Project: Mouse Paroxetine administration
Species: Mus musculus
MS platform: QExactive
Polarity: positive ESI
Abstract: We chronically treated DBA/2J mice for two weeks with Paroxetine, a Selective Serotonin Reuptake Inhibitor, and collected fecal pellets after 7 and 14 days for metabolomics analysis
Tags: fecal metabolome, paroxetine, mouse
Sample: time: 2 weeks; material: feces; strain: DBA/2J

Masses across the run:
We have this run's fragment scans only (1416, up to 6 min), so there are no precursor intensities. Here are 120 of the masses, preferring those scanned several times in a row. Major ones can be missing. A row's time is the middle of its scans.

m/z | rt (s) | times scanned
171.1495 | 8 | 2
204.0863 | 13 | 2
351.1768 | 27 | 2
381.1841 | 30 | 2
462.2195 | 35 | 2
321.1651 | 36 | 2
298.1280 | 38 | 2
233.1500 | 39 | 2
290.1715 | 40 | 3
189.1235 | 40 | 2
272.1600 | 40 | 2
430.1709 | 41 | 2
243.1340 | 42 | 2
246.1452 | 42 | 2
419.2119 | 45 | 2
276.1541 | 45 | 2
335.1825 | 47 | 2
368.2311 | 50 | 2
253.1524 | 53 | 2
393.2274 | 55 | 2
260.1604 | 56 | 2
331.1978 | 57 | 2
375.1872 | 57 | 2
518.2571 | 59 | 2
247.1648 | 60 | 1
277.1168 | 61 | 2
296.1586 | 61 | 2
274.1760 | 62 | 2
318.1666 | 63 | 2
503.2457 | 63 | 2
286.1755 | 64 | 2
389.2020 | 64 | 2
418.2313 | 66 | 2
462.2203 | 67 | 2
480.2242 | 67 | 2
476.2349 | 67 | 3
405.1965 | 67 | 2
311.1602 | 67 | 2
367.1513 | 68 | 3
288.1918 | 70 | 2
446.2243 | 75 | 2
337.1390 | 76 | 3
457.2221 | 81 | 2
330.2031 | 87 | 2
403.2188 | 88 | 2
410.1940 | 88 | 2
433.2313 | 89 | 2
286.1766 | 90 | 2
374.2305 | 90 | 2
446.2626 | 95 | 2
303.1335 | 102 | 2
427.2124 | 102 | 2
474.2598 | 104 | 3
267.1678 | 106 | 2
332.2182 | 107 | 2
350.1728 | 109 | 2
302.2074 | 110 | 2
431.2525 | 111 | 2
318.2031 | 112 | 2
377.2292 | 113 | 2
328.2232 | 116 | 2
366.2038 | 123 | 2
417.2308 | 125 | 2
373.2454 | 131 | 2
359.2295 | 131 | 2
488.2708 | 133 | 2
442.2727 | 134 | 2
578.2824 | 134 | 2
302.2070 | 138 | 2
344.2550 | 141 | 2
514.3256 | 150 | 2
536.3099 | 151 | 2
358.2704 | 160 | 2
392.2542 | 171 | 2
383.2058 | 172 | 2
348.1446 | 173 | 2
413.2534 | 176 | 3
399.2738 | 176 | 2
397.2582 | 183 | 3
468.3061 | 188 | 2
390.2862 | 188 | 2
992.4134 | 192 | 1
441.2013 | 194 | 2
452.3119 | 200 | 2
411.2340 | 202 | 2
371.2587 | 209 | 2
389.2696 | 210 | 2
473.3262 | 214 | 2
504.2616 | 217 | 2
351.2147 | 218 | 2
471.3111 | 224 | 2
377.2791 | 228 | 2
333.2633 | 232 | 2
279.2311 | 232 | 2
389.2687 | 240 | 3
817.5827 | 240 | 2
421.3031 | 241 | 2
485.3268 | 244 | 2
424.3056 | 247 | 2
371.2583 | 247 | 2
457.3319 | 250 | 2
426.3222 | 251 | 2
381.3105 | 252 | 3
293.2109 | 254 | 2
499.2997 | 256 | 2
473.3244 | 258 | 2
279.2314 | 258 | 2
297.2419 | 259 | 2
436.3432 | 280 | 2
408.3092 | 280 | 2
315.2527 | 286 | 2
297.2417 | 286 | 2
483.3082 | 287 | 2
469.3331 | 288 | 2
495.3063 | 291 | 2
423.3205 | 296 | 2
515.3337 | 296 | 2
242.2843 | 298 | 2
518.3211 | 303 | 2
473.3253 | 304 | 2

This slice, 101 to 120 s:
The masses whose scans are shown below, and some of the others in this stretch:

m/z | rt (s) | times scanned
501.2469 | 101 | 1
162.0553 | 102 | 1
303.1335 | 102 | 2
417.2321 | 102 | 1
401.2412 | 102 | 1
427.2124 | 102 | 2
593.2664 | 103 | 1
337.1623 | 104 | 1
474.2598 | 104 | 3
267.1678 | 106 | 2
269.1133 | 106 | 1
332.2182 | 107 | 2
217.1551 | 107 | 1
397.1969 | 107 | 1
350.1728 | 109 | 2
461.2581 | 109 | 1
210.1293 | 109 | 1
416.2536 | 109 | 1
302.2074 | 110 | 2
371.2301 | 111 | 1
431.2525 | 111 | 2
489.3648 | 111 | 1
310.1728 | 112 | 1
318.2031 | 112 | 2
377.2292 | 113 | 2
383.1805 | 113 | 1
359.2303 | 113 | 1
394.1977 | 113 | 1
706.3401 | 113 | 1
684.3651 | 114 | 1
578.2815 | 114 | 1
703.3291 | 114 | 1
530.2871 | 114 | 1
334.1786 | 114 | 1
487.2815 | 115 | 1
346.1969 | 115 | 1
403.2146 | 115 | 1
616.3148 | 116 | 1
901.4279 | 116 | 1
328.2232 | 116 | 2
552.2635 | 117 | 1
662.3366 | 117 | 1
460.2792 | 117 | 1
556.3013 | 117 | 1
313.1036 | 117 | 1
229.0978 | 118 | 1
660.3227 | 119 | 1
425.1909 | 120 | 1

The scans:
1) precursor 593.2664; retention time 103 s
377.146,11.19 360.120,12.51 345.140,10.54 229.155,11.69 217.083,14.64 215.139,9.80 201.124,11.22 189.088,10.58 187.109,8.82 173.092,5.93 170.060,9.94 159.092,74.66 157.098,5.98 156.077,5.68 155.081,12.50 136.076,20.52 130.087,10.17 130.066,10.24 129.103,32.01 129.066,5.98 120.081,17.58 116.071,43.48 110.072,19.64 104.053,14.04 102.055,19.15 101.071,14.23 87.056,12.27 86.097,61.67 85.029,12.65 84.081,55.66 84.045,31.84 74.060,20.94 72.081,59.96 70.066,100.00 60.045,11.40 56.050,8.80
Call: Fragments with one fitting formula: 159.092 C10H11N2+, 130.066 C9H8N+, 116.071 C5H10NO2+, 102.055 C4H8NO2+, 101.071 C4H9N2O+, 87.056 C3H7N2O+, 86.097 C5H12N+, 85.029 C4H5O2+, 84.081 C5H10N+, 84.045 C4H6NO+, 74.060 C3H8NO+, 72.081 C4H10N+, 70.066 C4H8N+, 60.045 C2H6NO+, 56.050 C3H6N+. Possible markers: 159.092 (tryptophan immonium), 86.097 (leucine or isoleucine immonium), 84.081 (lysine or pipecolate immonium). Ranked ion formulas (unconfirmed): C24H41N4O13+ 0.16.

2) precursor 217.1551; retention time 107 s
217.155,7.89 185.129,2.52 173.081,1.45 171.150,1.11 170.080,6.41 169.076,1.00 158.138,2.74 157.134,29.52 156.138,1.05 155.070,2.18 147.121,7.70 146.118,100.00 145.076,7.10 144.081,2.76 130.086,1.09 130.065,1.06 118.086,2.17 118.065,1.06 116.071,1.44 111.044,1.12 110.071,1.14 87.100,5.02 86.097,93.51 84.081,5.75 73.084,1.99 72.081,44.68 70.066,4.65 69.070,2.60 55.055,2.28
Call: C10H21N2O3+; most likely C10H20N2O3 as [M+H]+. No structure assigned. (p = 0.97). Class: Carboxylic acids and derivatives.
Peak formulas, by exact mass:
217.155 precursor
157.134 C8H17N2O+ loss of C2H4O2
146.118 C7H16NO2+ loss of C3H5NO
86.097 C5H12N+ loss of C5H9NO3
84.081 C5H10N+ loss of C5H11NO3
72.081 C4H10N+ loss of C6H11NO3
70.066 C4H8N+ loss of C6H13NO3

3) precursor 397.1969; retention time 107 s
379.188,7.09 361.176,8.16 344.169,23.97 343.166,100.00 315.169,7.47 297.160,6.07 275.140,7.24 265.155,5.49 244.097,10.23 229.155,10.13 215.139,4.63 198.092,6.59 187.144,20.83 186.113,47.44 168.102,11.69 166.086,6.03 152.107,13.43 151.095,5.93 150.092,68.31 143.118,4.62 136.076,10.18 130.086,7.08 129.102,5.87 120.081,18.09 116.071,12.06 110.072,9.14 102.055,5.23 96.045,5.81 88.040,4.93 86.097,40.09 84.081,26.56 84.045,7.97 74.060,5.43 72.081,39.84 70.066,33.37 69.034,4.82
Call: C19H29N2O7+; most likely C19H28N2O7 as [M+H]+. No structure assigned. (p = 0.92).
Peak formulas, by exact mass:
379.188 C19H27N2O6+ loss of H2O
361.176 C19H25N2O5+ loss of 2 H2O
343.166 C19H23N2O4+ loss of 3 H2O
315.169 C18H23N2O3+
297.160 C18H21N2O2+
275.140 C15H19N2O3+ loss of C4H10O4
265.155 C14H21N2O3+ loss of C5H8O4
229.155 C11H21N2O3+ loss of C8H8O4
215.139 C10H19N2O3+ loss of C9H10O4
198.092 C13H12NO+
187.144 C9H19N2O2+
186.113 C9H16NO3+
168.102 C9H14NO2+
166.086 C9H12NO2+
152.107 C9H14NO+
150.092 C9H12NO+
143.118 C7H15N2O+
136.076 C8H10NO+
130.086 C6H12NO2+
129.102 C6H13N2O+
116.071 C5H10NO2+
102.055 C4H8NO2+
96.045 C5H6NO+
88.040 C3H6NO2+
86.097 C5H12N+
84.081 C5H10N+
84.045 C4H6NO+
74.060 C3H8NO+
72.081 C4H10N+
70.066 C4H8N+
69.034 C4H5O+

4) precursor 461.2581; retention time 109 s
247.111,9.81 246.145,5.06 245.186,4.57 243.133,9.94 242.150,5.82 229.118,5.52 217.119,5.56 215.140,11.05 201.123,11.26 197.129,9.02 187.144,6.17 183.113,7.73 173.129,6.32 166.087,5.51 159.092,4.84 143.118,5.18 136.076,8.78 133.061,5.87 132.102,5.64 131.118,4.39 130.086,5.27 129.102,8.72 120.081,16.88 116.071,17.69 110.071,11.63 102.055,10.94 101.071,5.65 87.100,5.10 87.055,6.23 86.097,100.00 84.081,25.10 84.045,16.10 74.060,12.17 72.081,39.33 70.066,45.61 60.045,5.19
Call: C20H37N4O8+; most likely C20H36N4O8 as [M+H]+. No structure assigned. (p = 0.94).
Peak formulas, by exact mass:
246.145 C10H20N3O4+
245.186 C12H25N2O3+
243.133 C11H19N2O4+
242.150 C11H20N3O3+
229.118 C10H17N2O4+
217.119 C9H17N2O4+
215.140 C10H19N2O3+
201.123 C9H17N2O3+
197.129 C10H17N2O2+
187.144 C9H19N2O2+
183.113 C9H15N2O2+
173.129 C8H17N2O2+
166.087 C9H12NO2+
159.092 C10H11N2+
143.118 C7H15N2O+
136.076 C8H10NO+
133.061 C4H9N2O3+
132.102 C6H14NO2+
131.118 C6H15N2O+
130.086 C6H12NO2+
129.102 C6H13N2O+
116.071 C5H10NO2+
110.071 C5H8N3+
102.055 C4H8NO2+
101.071 C4H9N2O+
87.055 C3H7N2O+
86.097 C5H12N+
84.081 C5H10N+
84.045 C4H6NO+
74.060 C3H8NO+
72.081 C4H10N+
70.066 C4H8N+
60.045 C2H6NO+

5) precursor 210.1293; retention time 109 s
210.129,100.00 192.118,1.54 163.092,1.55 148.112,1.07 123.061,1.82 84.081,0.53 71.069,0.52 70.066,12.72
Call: C12H17FNO+; most likely C12H16FNO as [M+H]+. No structure assigned. (p = 0.92).
Chance of each structure for C12H16FNO [M+H]+:
[(3S,4R)-4-(4-fluorophenyl)piperidin-3-yl]methanol, OCC1CNCCC1c1ccc(F)cc1, p=18%
something else, p=82%
Peak formulas, by exact mass:
210.129 precursor
192.118 C12H15FN+ loss of H2O
163.092 C11H12F+ loss of CH5NO
123.061 C8H8F+ loss of C4H9NO
84.081 C5H10N+ loss of C7H7FO
70.066 C4H8N+ loss of C8H9FO

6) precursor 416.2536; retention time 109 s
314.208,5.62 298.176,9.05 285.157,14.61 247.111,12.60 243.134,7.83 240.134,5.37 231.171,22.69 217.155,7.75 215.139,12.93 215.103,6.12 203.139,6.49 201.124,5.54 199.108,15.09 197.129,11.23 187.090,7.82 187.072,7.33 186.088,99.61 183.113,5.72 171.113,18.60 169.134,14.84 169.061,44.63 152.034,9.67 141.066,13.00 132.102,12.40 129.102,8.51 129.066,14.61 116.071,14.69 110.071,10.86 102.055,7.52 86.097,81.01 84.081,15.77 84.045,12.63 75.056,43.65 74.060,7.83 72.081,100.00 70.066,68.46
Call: C18H34N5O6+; most likely C18H33N5O6 as [M+H]+. No structure assigned. (p = 0.97).
Peak formulas, by exact mass:
314.208 C15H28N3O4+ loss of C3H6N2O2
298.176 C14H24N3O4+ loss of C4H10N2O2
285.157 C12H21N4O4+ loss of C6H13NO2
243.134 C11H19N2O4+ loss of C7H15N3O2
240.134 C11H18N3O3+ loss of C7H16N2O3
231.171 C11H23N2O3+ loss of C7H11N3O3
217.155 C10H21N2O3+ loss of C8H13N3O3
215.139 C10H19N2O3+
215.103 C9H15N2O4+
203.139 C9H19N2O3+
201.124 C9H17N2O3+
199.108 C9H15N2O3+
197.129 C10H17N2O2+
187.072 C7H11N2O4+
186.088 C7H12N3O3+
183.113 C9H15N2O2+
171.113 C8H15N2O2+
169.134 C9H17N2O+
169.061 C7H9N2O3+
152.034 C7H6NO3+
141.066 C6H9N2O2+
132.102 C6H14NO2+
129.102 C6H13N2O+
129.066 C5H9N2O2+
116.071 C5H10NO2+
110.071 C5H8N3+
102.055 C4H8NO2+
86.097 C5H12N+
84.081 C5H10N+
84.045 C4H6NO+
75.056 C2H7N2O+
74.060 C3H8NO+
72.081 C4H10N+
70.066 C4H8N+

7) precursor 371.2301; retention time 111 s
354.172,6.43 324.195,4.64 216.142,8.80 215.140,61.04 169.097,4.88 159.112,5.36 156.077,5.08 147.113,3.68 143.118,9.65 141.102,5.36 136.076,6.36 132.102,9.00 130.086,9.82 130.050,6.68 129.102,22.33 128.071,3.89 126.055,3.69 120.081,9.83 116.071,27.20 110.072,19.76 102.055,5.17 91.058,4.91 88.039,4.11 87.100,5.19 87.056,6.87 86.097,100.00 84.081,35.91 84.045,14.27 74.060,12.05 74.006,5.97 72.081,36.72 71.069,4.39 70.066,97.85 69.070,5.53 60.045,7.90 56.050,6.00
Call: C17H31N4O5+; most likely C17H30N4O5 as [M+H]+. No structure assigned. (p = 0.96). Class: Polypeptides.
Chance of each structure for C17H30N4O5 [M+H]+:
CC(C)C(NC(=O)C1CCCN1C(=O)C(NC(=O)CN)C(C)C)C(=O)O (in silico), p=13%
CCC(C)C(NC(N)=O)C(=O)N1CCCC1C(=O)NC(C(=O)O)C(C)C (in silico), p=3%
something else, p=84%
Peak formulas, by exact mass:
215.140 C10H19N2O3+ loss of C7H12N2O2
169.097 C8H13N2O2+
159.112 C7H15N2O2+
156.077 C6H10N3O2+
143.118 C7H15N2O+
141.102 C7H13N2O+
136.076 C8H10NO+
132.102 C6H14NO2+
130.086 C6H12NO2+
130.050 C5H8NO3+
129.102 C6H13N2O+
116.071 C5H10NO2+
110.072 C5H8N3+
102.055 C4H8NO2+
88.039 C3H6NO2+
87.056 C3H7N2O+
86.097 C5H12N+
84.081 C5H10N+
84.045 C4H6NO+
74.060 C3H8NO+
72.081 C4H10N+
70.066 C4H8N+
69.070 C5H9+
60.045 C2H6NO+
56.050 C3H6N+

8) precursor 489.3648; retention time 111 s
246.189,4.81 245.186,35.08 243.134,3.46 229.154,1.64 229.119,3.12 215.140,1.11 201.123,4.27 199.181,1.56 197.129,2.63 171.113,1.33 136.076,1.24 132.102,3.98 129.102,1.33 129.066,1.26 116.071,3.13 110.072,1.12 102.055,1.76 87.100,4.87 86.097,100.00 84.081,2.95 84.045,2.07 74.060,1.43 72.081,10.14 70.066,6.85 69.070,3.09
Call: Composition C24H49N4O6+; not identified further. (p = 0.98). Class: Carboxylic acids and derivatives.
Chance of each structure for C12H24N2O3 [2M+H]+:
H-Leu-Ile-OH, CCC(C)C(NC(=O)C(N)CC(C)C)C(=O)O, p=27%
Leucylleucine, CC(C)CC(N)C(=O)NC(CC(C)C)C(=O)O, p=13%
Isoleucylisoleucine, CCC(C)C(N)C(=O)NC(C(=O)O)C(C)CC, p=11%
H-Ile-Leu-OH, CCC(C)C(N)C(=O)NC(CC(C)C)C(=O)O, p=9%
something else, p=40%
Peak formulas, by exact mass:
245.186 C12H25N2O3+
201.123 C9H17N2O3+
86.097 C5H12N+
72.081 C4H10N+
70.066 C4H8N+

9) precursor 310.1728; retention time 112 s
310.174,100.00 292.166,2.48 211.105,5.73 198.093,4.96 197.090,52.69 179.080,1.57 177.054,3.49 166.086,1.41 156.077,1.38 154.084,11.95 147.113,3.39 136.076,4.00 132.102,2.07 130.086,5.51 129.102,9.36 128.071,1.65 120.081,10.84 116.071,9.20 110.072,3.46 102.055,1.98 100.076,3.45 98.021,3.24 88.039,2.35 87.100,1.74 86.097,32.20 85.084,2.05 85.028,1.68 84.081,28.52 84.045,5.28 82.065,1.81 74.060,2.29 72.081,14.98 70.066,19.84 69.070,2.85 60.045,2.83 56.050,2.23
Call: C13H25N3NaO4+; most likely C13H25N3O4 as [M+Na]+. No structure assigned. (p = 0.92).
Peak formulas, by exact mass:
310.174 precursor
211.105 C8H16N2NaO3+ loss of C5H9NO
197.090 C7H14N2NaO3+ loss of C6H11NO
154.084 C6H13NNaO2+ loss of C7H12N2O2
147.113 C6H15N2O2+ loss of C7H10NNaO2
136.076 C8H10NO+
130.086 C6H12NO2+ loss of C7H13N2NaO2
129.102 C6H13N2O+ loss of C7H12NNaO3
116.071 C5H10NO2+ loss of C8H15N2NaO2
110.072 C5H8N3+
100.076 C5H10NO+
98.021 C2H5NNaO2+
88.039 C3H6NO2+
86.097 C5H12N+
84.081 C5H10N+
84.045 C4H6NO+
74.060 C3H8NO+
72.081 C4H10N+
70.066 C4H8N+
69.070 C5H9+
60.045 C2H6NO+
56.050 C3H6N+

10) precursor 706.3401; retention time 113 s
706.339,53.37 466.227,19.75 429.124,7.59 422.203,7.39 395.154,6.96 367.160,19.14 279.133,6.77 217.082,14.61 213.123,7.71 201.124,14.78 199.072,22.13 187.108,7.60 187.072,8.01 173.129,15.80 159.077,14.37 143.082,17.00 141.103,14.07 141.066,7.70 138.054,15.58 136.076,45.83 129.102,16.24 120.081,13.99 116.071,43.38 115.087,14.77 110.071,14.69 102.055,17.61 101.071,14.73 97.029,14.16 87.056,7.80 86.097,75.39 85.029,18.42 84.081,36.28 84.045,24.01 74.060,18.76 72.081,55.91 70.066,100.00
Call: Fragments with one fitting formula: 116.071 C5H10NO2+, 115.087 C5H11N2O+, 102.055 C4H8NO2+, 101.071 C4H9N2O+, 87.056 C3H7N2O+, 86.097 C5H12N+, 85.029 C4H5O2+, 84.081 C5H10N+, 84.045 C4H6NO+, 74.060 C3H8NO+, 72.081 C4H10N+, 70.066 C4H8N+. Possible markers: 86.097 (leucine or isoleucine immonium), 84.081 (lysine or pipecolate immonium), 84.045 (glutamate or glutamine fragment).

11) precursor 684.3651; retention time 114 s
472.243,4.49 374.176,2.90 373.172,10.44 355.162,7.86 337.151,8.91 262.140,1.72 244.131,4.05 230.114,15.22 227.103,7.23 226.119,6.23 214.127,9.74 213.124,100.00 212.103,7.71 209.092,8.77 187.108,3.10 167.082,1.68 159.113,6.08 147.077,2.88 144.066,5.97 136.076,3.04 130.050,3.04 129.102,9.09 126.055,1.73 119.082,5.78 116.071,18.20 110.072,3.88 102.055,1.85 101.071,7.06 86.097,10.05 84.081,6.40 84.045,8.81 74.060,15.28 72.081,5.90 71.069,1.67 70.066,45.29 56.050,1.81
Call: Fragments with one fitting formula: 144.066 C6H10NO3+, 116.071 C5H10NO2+, 101.071 C4H9N2O+, 86.097 C5H12N+, 84.081 C5H10N+, 84.045 C4H6NO+, 74.060 C3H8NO+, 72.081 C4H10N+, 70.066 C4H8N+. Possible markers: 70.066 (proline immonium).

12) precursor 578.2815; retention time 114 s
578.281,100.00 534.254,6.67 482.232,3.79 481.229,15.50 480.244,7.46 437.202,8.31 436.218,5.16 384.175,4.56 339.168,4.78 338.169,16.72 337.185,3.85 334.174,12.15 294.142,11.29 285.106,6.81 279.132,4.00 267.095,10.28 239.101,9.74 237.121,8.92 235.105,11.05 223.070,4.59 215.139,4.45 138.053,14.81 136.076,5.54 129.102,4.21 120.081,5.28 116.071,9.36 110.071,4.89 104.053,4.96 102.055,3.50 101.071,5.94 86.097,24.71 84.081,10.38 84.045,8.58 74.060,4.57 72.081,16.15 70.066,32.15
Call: C25H41N5NaO9+; most likely C25H41N5O9 as [M+Na]+. No structure assigned. (p = 0.91).
Peak formulas, by exact mass:
578.281 precursor
279.132 C12H20N2NaO4+
239.101 C9H16N2NaO4+
223.070 C8H12N2NaO4+
215.139 C10H19N2O3+
138.053 C5H9NNaO2+
136.076 C8H10NO+
129.102 C6H13N2O+
116.071 C5H10NO2+
110.071 C5H8N3+
102.055 C4H8NO2+
101.071 C4H9N2O+
86.097 C5H12N+
84.081 C5H10N+
84.045 C4H6NO+
74.060 C3H8NO+
72.081 C4H10N+
70.066 C4H8N+

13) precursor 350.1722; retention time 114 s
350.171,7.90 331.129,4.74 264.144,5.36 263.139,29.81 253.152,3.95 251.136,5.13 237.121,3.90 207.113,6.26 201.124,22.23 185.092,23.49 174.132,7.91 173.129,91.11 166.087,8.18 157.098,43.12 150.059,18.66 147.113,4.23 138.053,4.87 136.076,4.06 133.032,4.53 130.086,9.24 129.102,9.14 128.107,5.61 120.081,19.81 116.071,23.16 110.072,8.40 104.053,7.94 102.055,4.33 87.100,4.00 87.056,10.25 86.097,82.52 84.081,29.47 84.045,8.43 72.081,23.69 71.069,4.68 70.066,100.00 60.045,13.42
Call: C14H28N3O5S+; most likely C14H27N3O5S as [M+H]+. No structure assigned. (p = 0.97). Class: Carboxylic acids and derivatives.
Peak formulas, by exact mass:
350.171 precursor
263.139 C14H19N2O3+
207.113 C11H15N2O2+
201.124 C9H17N2O3+ loss of C5H11NO2S
185.092 C8H13N2O3+ loss of C6H15NO2S
173.129 C8H17N2O2+ loss of C6H11NO3S
166.087 C9H12NO2+
157.098 C7H13N2O2+ loss of C7H15NO3S
150.059 C5H12NO2S+
147.113 C6H15N2O2+
136.076 C8H10NO+
133.032 C5H9O2S+
130.086 C6H12NO2+
129.102 C6H13N2O+
128.107 C7H14NO+
116.071 C5H10NO2+
110.072 C5H8N3+
104.053 C4H10NS+
102.055 C4H8NO2+
87.056 C3H7N2O+
86.097 C5H12N+
84.081 C5H10N+
84.045 C4H6NO+
72.081 C4H10N+
70.066 C4H8N+
60.045 C2H6NO+

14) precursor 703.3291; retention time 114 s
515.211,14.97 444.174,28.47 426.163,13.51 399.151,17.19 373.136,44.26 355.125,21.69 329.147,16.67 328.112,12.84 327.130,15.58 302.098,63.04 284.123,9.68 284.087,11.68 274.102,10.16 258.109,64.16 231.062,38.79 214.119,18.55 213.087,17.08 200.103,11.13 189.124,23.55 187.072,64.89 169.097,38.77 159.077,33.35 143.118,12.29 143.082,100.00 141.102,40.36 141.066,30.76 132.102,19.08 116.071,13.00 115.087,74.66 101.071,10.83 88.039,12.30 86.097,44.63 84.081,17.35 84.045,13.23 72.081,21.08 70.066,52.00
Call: Fragments with one fitting formula: 116.071 C5H10NO2+, 115.087 C5H11N2O+, 101.071 C4H9N2O+, 88.039 C3H6NO2+, 86.097 C5H12N+, 84.081 C5H10N+, 84.045 C4H6NO+, 72.081 C4H10N+, 70.066 C4H8N+. Possible markers: 86.097 (leucine or isoleucine immonium), 84.081 (lysine or pipecolate immonium), 70.066 (proline immonium).

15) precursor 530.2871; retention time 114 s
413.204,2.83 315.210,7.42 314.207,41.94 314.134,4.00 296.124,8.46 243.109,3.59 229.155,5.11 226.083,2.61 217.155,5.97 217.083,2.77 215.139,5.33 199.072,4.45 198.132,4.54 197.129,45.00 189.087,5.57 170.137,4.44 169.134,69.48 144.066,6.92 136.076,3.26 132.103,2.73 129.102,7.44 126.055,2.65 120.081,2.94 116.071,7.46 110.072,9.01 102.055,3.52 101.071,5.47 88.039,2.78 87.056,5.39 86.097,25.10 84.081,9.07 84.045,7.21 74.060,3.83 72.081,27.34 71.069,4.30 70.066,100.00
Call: Fragments with one fitting formula: 144.066 C6H10NO3+, 116.071 C5H10NO2+, 101.071 C4H9N2O+, 87.056 C3H7N2O+, 86.097 C5H12N+, 84.081 C5H10N+, 84.045 C4H6NO+, 72.081 C4H10N+, 70.066 C4H8N+. Possible markers: 86.097 (leucine or isoleucine immonium), 70.066 (proline immonium).

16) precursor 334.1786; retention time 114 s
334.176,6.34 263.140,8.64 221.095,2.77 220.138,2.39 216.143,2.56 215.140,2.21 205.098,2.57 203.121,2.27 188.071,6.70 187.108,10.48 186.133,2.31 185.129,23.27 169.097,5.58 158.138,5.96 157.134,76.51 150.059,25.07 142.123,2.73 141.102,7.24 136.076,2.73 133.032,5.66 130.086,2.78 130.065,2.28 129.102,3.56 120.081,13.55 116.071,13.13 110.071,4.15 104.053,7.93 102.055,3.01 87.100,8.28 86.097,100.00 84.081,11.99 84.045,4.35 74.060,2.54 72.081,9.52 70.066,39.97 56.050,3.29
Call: Tentatively Ala-Leu-Met, CSCCC(NC(=O)C(CC(C)C)NC(=O)C(C)N)C(=O)O or a related isomer (C14H27N3O4S, [M+H]+). (p = 0.51).
Chance of each structure for C14H27N3O4S [M+H]+:
Ala-Leu-Met, CSCCC(NC(=O)C(CC(C)C)NC(=O)C(C)N)C(=O)O, p=20%
Ala-Ile-Met, CCC(C)C(NC(=O)C(C)N)C(=O)NC(CCSC)C(=O)O, p=12%
something else, p=68%
Peak formulas, by exact mass:
187.108 C8H15N2O3+ loss of C6H13NOS
185.129 C9H17N2O2+ loss of C5H11NO2S
169.097 C8H13N2O2+ loss of C6H15NO2S
157.134 C8H17N2O+ loss of C6H11NO3S
150.059 C5H12NO2S+ loss of C9H16N2O2
141.102 C7H13N2O+ loss of C7H15NO3S
133.032 C5H9O2S+
116.071 C5H10NO2+
110.071 C5H8N3+
104.053 C4H10NS+
86.097 C5H12N+
84.081 C5H10N+
84.045 C4H6NO+
72.081 C4H10N+
70.066 C4H8N+

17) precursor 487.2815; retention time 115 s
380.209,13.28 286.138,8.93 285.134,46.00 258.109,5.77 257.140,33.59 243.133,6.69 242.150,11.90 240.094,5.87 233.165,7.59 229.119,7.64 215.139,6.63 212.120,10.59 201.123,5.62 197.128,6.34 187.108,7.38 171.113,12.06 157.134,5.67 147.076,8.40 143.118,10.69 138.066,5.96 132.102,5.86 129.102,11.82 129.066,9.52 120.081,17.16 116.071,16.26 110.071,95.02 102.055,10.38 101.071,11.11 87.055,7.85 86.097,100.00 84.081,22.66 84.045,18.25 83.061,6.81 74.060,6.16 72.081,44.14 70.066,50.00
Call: Fragments with one fitting formula: 147.076 C5H11N2O3+, 116.071 C5H10NO2+, 102.055 C4H8NO2+, 101.071 C4H9N2O+, 87.055 C3H7N2O+, 86.097 C5H12N+, 84.081 C5H10N+, 84.045 C4H6NO+, 83.061 C4H7N2+, 74.060 C3H8NO+, 72.081 C4H10N+, 70.066 C4H8N+. Possible markers: 86.097 (leucine or isoleucine immonium), 84.081 (lysine or pipecolate immonium), 84.045 (glutamate or glutamine fragment).

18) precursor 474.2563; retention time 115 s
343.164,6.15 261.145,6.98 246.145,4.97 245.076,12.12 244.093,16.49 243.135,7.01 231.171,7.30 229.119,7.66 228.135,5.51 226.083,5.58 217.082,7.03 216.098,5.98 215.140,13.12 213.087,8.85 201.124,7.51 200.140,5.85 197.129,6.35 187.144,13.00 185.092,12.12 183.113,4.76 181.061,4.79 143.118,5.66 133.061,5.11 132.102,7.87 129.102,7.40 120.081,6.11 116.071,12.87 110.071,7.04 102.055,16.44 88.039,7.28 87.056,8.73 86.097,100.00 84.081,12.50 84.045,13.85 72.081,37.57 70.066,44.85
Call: C20H36N5O8+; most likely C20H35N5O8 as [M+H]+. No structure assigned. A better scan would help confirm this. (p = 0.90).
Peak formulas, by exact mass:
261.145 C11H21N2O5+
246.145 C10H20N3O4+
245.076 C9H13N2O6+
244.093 C9H14N3O5+
243.135 C11H19N2O4+
231.171 C11H23N2O3+
229.119 C10H17N2O4+
228.135 C10H18N3O3+
226.083 C9H12N3O4+
217.082 C8H13N2O5+
216.098 C8H14N3O4+
215.140 C10H19N2O3+
213.087 C9H13N2O4+
201.124 C9H17N2O3+
200.140 C9H18N3O2+
197.129 C10H17N2O2+
187.144 C9H19N2O2+
185.092 C8H13N2O3+
183.113 C9H15N2O2+
181.061 C8H9N2O3+
143.118 C7H15N2O+
133.061 C4H9N2O3+
132.102 C6H14NO2+
129.102 C6H13N2O+
116.071 C5H10NO2+
110.071 C5H8N3+
102.055 C4H8NO2+
88.039 C3H6NO2+
87.056 C3H7N2O+
86.097 C5H12N+
84.081 C5H10N+
84.045 C4H6NO+
72.081 C4H10N+
70.066 C4H8N+

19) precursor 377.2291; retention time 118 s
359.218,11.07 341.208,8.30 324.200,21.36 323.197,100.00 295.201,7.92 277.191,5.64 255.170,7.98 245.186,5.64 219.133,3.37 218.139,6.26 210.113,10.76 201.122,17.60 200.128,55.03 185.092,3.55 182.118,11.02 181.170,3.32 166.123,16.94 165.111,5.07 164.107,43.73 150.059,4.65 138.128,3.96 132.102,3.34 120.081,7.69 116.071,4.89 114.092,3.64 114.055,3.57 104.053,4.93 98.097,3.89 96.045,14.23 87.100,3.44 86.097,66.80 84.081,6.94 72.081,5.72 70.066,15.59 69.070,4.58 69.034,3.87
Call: C17H33N2O7+; most likely C17H32N2O7 as [M+H]+. No structure assigned. (p = 0.89).
Peak formulas, by exact mass:
359.218 C17H31N2O6+ loss of H2O
341.208 C17H29N2O5+ loss of 2 H2O
323.197 C17H27N2O4+ loss of 3 H2O
295.201 C16H27N2O3+
277.191 C16H25N2O2+
255.170 C13H23N2O3+ loss of C4H10O4
245.186 C12H25N2O3+ loss of C5H8O4
218.139 C10H20NO4+ loss of C7H13NO3
201.122 C9H17N2O3+ loss of C8H16O4
200.128 C10H18NO3+ loss of C7H15NO4
182.118 C10H16NO2+ loss of C7H17NO5
166.123 C10H16NO+
164.107 C10H14NO+
116.071 C5H10NO2+
96.045 C5H6NO+
86.097 C5H12N+
84.081 C5H10N+
72.081 C4H10N+
70.066 C4H8N+
69.070 C5H9+

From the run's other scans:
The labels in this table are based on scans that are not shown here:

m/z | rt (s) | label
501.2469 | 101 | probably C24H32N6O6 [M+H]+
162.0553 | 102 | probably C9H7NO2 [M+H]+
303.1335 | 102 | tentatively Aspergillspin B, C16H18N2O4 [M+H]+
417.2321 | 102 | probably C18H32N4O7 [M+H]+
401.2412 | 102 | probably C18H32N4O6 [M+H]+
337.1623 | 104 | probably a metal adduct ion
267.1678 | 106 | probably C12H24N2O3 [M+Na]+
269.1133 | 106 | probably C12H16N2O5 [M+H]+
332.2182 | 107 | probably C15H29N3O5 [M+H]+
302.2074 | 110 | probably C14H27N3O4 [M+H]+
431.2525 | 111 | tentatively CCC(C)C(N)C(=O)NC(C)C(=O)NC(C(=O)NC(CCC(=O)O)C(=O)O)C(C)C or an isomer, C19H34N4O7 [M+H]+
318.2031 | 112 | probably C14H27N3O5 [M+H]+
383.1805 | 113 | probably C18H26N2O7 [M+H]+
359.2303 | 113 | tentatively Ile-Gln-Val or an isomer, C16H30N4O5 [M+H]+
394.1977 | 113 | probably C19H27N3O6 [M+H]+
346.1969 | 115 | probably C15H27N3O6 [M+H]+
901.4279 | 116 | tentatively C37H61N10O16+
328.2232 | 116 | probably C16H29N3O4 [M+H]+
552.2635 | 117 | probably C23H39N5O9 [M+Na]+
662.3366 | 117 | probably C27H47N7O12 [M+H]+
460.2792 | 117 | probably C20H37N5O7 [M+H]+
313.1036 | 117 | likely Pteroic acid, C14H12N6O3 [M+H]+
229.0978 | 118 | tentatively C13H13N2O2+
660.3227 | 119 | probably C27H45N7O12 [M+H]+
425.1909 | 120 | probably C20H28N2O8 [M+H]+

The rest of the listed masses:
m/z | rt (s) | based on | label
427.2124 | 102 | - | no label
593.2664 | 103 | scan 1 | no label
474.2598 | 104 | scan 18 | probably C20H35N5O8 [M+H]+
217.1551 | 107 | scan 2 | probably C10H20N2O3 [M+H]+
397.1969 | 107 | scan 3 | probably C19H28N2O7 [M+H]+
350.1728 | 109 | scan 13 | probably C14H27N3O5S [M+H]+
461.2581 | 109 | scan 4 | probably C20H36N4O8 [M+H]+
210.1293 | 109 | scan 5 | probably C12H16FNO [M+H]+
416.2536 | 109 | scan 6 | probably C18H33N5O6 [M+H]+
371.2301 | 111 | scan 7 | probably C17H30N4O5 [M+H]+
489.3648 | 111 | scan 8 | C24H49N4O6+
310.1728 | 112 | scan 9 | probably C13H25N3O4 [M+Na]+
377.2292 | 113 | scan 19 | probably C17H32N2O7 [M+H]+
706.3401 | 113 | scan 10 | no label
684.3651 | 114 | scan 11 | no label
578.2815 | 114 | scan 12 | probably C25H41N5O9 [M+Na]+
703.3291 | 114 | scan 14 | no label
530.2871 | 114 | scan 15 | no label
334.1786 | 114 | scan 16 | tentatively Ala-Leu-Met or an isomer, C14H27N3O4S [M+H]+
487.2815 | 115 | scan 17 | no label
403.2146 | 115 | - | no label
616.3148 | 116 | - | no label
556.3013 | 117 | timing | probably [M+H]+ of the molecule that gives 578.2815 (C25H41N5O9)

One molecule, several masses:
- At 114 s, 2 masses probably come from one molecule, C25H41N5O9: 578.2815 [M+Na]+ and 556.3013 [M+H]+.